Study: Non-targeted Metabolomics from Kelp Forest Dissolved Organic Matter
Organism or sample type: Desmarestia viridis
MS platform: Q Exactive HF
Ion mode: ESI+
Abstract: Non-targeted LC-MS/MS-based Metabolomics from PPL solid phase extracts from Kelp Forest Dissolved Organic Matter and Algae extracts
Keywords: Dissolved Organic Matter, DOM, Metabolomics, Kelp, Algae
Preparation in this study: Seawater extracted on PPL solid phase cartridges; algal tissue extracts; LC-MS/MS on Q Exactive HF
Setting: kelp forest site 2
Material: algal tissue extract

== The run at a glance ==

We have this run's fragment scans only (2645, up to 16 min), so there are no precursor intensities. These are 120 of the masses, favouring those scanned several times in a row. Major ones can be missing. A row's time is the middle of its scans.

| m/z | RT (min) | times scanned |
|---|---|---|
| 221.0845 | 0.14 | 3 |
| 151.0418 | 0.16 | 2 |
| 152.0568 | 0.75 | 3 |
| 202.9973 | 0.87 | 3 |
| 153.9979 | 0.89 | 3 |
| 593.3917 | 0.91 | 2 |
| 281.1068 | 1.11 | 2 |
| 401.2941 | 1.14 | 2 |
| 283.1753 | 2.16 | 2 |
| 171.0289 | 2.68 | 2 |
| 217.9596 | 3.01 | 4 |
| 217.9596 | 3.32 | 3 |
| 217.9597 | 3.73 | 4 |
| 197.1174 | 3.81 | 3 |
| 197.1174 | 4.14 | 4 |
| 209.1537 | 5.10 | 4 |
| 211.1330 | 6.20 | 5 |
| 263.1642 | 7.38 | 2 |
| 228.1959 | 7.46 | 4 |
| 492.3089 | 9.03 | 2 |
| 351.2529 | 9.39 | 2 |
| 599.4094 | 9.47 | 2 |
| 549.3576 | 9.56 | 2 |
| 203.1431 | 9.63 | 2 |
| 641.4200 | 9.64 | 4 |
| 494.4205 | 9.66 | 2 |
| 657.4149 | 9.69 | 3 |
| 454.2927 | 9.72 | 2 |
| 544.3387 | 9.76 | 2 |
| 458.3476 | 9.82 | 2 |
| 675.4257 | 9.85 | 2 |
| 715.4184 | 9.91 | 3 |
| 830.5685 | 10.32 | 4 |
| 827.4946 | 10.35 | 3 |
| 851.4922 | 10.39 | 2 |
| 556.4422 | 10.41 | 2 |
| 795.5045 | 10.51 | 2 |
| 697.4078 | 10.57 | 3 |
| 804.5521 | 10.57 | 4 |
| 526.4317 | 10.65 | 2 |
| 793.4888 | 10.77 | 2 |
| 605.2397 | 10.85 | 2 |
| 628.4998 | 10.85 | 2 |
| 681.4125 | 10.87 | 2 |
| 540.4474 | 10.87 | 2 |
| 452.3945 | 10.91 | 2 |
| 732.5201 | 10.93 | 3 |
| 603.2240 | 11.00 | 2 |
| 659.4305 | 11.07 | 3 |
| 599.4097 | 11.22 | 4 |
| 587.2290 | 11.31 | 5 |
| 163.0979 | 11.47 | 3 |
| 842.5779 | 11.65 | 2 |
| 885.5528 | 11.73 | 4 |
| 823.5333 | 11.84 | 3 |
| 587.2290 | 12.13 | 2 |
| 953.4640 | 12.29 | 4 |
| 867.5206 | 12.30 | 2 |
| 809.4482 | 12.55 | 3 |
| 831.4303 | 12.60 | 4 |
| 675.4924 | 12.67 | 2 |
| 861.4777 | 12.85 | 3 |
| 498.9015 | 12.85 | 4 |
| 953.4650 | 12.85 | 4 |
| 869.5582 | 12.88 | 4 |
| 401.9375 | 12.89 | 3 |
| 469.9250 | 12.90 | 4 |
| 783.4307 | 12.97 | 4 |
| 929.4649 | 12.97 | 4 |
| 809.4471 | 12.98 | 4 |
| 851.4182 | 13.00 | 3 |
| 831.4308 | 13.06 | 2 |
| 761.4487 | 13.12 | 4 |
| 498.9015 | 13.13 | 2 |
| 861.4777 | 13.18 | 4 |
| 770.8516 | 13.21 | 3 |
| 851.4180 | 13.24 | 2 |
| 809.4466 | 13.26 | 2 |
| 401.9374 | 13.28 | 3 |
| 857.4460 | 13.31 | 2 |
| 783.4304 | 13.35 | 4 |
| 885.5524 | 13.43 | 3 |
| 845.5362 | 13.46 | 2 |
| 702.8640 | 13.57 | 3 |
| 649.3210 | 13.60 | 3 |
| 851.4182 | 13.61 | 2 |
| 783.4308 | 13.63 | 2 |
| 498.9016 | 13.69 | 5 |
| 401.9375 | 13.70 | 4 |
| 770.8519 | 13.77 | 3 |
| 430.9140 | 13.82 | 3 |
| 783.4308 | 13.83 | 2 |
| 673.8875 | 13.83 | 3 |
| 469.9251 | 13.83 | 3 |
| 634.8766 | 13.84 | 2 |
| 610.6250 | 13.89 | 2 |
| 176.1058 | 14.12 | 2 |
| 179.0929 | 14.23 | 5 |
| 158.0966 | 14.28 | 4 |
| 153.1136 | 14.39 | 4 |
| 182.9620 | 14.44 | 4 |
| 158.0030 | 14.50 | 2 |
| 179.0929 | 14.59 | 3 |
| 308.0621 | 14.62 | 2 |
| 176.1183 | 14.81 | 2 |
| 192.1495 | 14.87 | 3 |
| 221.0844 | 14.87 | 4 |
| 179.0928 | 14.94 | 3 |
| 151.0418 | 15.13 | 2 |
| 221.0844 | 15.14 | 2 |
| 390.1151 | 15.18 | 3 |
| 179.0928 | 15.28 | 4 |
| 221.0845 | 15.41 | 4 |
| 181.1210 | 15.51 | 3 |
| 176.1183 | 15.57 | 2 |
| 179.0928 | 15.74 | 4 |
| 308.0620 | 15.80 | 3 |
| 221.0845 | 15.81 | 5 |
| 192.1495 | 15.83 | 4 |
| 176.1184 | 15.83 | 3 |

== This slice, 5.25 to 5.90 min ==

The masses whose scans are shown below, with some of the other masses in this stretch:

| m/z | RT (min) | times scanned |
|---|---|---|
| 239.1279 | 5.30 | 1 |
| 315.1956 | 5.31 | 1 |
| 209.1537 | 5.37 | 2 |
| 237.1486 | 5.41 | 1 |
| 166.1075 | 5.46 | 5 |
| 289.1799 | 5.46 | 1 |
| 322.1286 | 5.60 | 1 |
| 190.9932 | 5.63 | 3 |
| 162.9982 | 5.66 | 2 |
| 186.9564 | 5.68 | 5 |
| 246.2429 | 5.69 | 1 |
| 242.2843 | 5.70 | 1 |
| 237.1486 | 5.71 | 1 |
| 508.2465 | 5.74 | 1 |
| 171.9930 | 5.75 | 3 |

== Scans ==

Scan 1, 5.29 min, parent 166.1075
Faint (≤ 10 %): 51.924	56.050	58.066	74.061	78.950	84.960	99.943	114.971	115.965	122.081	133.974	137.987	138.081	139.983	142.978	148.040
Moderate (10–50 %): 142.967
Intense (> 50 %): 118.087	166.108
Composition C6H16NO4+; not identified further.
Ranked candidates for C6H15NO4 [M+H]+:
- 2-hydroxy-N,N-bis(2-hydroxyethyl)ethanamine oxide, [O-][N+](CCO)(CCO)CCO (45%)
- none of these (55%)
Peak formulas, by exact mass:
- 56.050: C3H6N+
- 58.066: C3H8N+
- 74.061: C3H8NO+
- 118.087: C5H12NO2+
- 122.081: C4H12NO3+
- 166.108: C6H16NO4+ precursor

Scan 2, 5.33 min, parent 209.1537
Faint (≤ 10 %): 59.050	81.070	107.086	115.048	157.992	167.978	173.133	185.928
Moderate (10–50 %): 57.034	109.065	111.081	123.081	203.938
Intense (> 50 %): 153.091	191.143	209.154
C13H21O2+; most likely C13H20O2 as [M+H]+. No structure assigned.
Ranked candidates for C13H20O2 [M+H]+:
- hydroxy-beta-ionone, CC(=O)C=CC1=C(C)CC(O)CC1(C)C (7%)
- 1-(2,6,6-trimethylcyclohex-2-en-1-yl)butane-1,2-dione, CCC(=O)C(=O)C1C(C)=CCCC1(C)C (5%)
- none of these (88%)
Peak formulas, by exact mass:
- 57.034: C3H5O+
- 59.050: C3H7O+
- 81.070: C6H9+
- 107.086: C8H11+
- 109.065: C7H9O+
- 111.081: C7H11O+
- 123.081: C8H11O+
- 153.091: C9H13O2+
- 173.133: C13H17+
- 191.143: C13H19O+
- 209.154: C13H21O2+ precursor

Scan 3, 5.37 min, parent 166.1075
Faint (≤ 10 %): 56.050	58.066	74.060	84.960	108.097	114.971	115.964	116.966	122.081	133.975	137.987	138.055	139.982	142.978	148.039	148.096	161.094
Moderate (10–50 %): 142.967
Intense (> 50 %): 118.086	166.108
Composition C6H16NO4+; not identified further.
Ranked candidates for C6H15NO4 [M+H]+:
- 2-hydroxy-N,N-bis(2-hydroxyethyl)ethanamine oxide, [O-][N+](CCO)(CCO)CCO (45%)
- none of these (55%)
Peak formulas, by exact mass:
- 56.050: C3H6N+
- 58.066: C3H8N+
- 74.060: C3H8NO+
- 118.086: C5H12NO2+
- 122.081: C4H12NO3+
- 166.108: C6H16NO4+ precursor

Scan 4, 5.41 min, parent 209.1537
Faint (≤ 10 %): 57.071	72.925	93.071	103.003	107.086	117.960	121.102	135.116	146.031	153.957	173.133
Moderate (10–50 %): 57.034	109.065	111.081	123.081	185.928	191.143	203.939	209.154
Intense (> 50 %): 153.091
C13H21O2+; most likely C13H20O2 as [M+H]+. No structure assigned.
Peak formulas, by exact mass:
- 57.034: C3H5O+
- 57.071: C4H9+
- 93.071: C7H9+
- 107.086: C8H11+
- 109.065: C7H9O+
- 111.081: C7H11O+
- 121.102: C9H13+
- 123.081: C8H11O+
- 135.116: C10H15+
- 153.091: C9H13O2+
- 173.133: C13H17+
- 191.143: C13H19O+
- 209.154: C13H21O2+ precursor

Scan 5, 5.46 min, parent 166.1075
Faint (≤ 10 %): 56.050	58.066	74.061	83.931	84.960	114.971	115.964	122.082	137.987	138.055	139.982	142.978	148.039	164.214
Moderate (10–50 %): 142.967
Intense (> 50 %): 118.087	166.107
Composition C6H16NO4+; not identified further.
Ranked candidates for C6H15NO4 [M+H]+:
- 2-hydroxy-N,N-bis(2-hydroxyethyl)ethanamine oxide, [O-][N+](CCO)(CCO)CCO (45%)
- none of these (55%)
Peak formulas, by exact mass:
- 56.050: C3H6N+
- 58.066: C3H8N+
- 74.061: C3H8NO+
- 118.087: C5H12NO2+
- 122.082: C4H12NO3+
- 166.107: C6H16NO4+ precursor

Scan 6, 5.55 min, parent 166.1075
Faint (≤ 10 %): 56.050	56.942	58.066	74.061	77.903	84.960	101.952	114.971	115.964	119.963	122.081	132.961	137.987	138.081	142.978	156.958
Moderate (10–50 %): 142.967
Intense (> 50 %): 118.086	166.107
Composition C6H16NO4+; not identified further.
Ranked candidates for C6H15NO4 [M+H]+:
- 2-hydroxy-N,N-bis(2-hydroxyethyl)ethanamine oxide, [O-][N+](CCO)(CCO)CCO (45%)
- none of these (55%)
Peak formulas, by exact mass:
- 56.050: C3H6N+
- 58.066: C3H8N+
- 74.061: C3H8NO+
- 118.086: C5H12NO2+
- 122.081: C4H12NO3+
- 166.107: C6H16NO4+ precursor

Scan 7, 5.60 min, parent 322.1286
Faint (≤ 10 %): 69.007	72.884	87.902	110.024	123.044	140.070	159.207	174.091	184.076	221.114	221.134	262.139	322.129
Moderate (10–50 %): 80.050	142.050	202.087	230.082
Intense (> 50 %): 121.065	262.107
Composition C16H20NO6+; not identified further.
Peak formulas, by exact mass:
- 80.050: C5H6N+
- 110.024: C5H4NO2+
- 121.065: C8H9O+
- 123.044: C7H7O2+
- 140.070: C7H10NO2+
- 142.050: C6H8NO3+
- 174.091: C11H12NO+
- 184.076: C12H10NO+
- 202.087: C12H12NO2+
- 230.082: C13H12NO3+
- 322.129: C16H20NO6+ precursor

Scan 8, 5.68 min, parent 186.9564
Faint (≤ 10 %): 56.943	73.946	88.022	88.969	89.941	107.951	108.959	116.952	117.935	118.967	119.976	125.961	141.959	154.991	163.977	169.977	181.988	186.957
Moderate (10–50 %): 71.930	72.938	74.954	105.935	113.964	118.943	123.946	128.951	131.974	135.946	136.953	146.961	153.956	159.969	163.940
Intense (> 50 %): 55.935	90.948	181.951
Likely inorganic or metal-containing ion.

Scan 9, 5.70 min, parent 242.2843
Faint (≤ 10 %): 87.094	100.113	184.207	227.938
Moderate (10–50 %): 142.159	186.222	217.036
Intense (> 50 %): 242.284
Tetrabutylammonium, CCCC[N+](CCCC)(CCCC)CCCC; C16H36N, [M]+. No standard was run. Likely class: Organonitrogen compounds.
Ranked candidates for C16H36N [M]+:
- Tetrabutylammonium, CCCC[N+](CCCC)(CCCC)CCCC (90%)
- none of these (10%)
Peak formulas, by exact mass:
- 100.113: C6H14N+
- 142.159: C9H20N+
- 184.207: C12H26N+
- 186.222: C12H28N+
- 242.284: C16H36N+ precursor

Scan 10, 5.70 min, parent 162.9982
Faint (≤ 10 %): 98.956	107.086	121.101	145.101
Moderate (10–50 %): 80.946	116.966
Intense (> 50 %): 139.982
Likely inorganic or metal-containing ion.

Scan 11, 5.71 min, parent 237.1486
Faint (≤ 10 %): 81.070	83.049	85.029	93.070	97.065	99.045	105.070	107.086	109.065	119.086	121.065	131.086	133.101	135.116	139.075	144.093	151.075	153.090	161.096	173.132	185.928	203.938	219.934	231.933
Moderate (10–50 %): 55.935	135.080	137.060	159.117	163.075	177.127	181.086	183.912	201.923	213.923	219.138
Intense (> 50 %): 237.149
C14H21O3+; most likely C14H20O3 as [M+H]+. No structure assigned.
Peak formulas, by exact mass:
- 81.070: C6H9+
- 83.049: C5H7O+
- 85.029: C4H5O2+
- 93.070: C7H9+
- 97.065: C6H9O+
- 99.045: C5H7O2+
- 105.070: C8H9+
- 107.086: C8H11+
- 109.065: C7H9O+
- 119.086: C9H11+
- 121.065: C8H9O+
- 131.086: C10H11+
- 133.101: C10H13+
- 135.080: C9H11O+
- 135.116: C10H15+
- 137.060: C8H9O2+
- 139.075: C8H11O2+
- 151.075: C9H11O2+
- 159.117: C12H15+
- 161.096: C11H13O+
- 163.075: C10H11O2+
- 173.132: C13H17+
- 177.127: C12H17O+
- 181.086: C10H13O3+
- 219.138: C14H19O2+
- 237.149: C14H21O3+ precursor

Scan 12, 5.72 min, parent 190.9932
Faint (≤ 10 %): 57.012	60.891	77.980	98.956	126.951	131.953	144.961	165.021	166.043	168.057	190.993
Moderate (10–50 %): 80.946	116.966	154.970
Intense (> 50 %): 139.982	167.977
Likely inorganic or metal-containing ion.

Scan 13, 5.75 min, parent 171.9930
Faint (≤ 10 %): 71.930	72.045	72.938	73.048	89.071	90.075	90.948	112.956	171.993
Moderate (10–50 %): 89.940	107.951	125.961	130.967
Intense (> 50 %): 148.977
Likely inorganic or metal-containing ion.

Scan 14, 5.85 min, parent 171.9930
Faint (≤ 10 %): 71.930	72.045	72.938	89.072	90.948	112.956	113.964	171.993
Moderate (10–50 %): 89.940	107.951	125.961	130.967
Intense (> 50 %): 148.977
Likely inorganic or metal-containing ion.

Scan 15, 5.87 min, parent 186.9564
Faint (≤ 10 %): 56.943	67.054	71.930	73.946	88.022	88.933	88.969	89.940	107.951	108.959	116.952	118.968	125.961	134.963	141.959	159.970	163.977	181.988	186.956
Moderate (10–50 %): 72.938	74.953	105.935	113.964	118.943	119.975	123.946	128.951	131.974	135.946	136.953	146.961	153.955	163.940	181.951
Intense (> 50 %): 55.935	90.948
Likely inorganic or metal-containing ion.

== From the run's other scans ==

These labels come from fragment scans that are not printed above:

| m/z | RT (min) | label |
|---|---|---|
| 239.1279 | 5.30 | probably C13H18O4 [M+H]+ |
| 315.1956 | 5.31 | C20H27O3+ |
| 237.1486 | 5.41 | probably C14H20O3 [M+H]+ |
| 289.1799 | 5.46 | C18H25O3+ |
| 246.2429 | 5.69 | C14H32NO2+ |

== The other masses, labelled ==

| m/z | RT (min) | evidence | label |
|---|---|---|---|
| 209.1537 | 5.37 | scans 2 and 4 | probably C13H20O2 [M+H]+ |
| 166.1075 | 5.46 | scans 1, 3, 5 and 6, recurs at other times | C6H16NO4+ (perhaps background, or a peak's tail) |
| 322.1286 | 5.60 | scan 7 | C16H20NO6+ |
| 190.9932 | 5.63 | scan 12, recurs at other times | probably an inorganic or metal-containing ion (perhaps background, or a peak's tail) |
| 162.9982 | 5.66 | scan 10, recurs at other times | probably an inorganic or metal-containing ion (perhaps background, or a peak's tail) |
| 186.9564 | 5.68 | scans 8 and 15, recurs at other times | probably an inorganic or metal-containing ion (perhaps background, or a peak's tail) |
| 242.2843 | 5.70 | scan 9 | Tetrabutylammonium, C16H36N [M]+, usually a lab contaminant |
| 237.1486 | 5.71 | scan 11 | probably C14H20O3 [M+H]+ |
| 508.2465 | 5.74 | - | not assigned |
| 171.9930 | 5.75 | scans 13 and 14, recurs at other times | probably an inorganic or metal-containing ion (perhaps background, or a peak's tail) |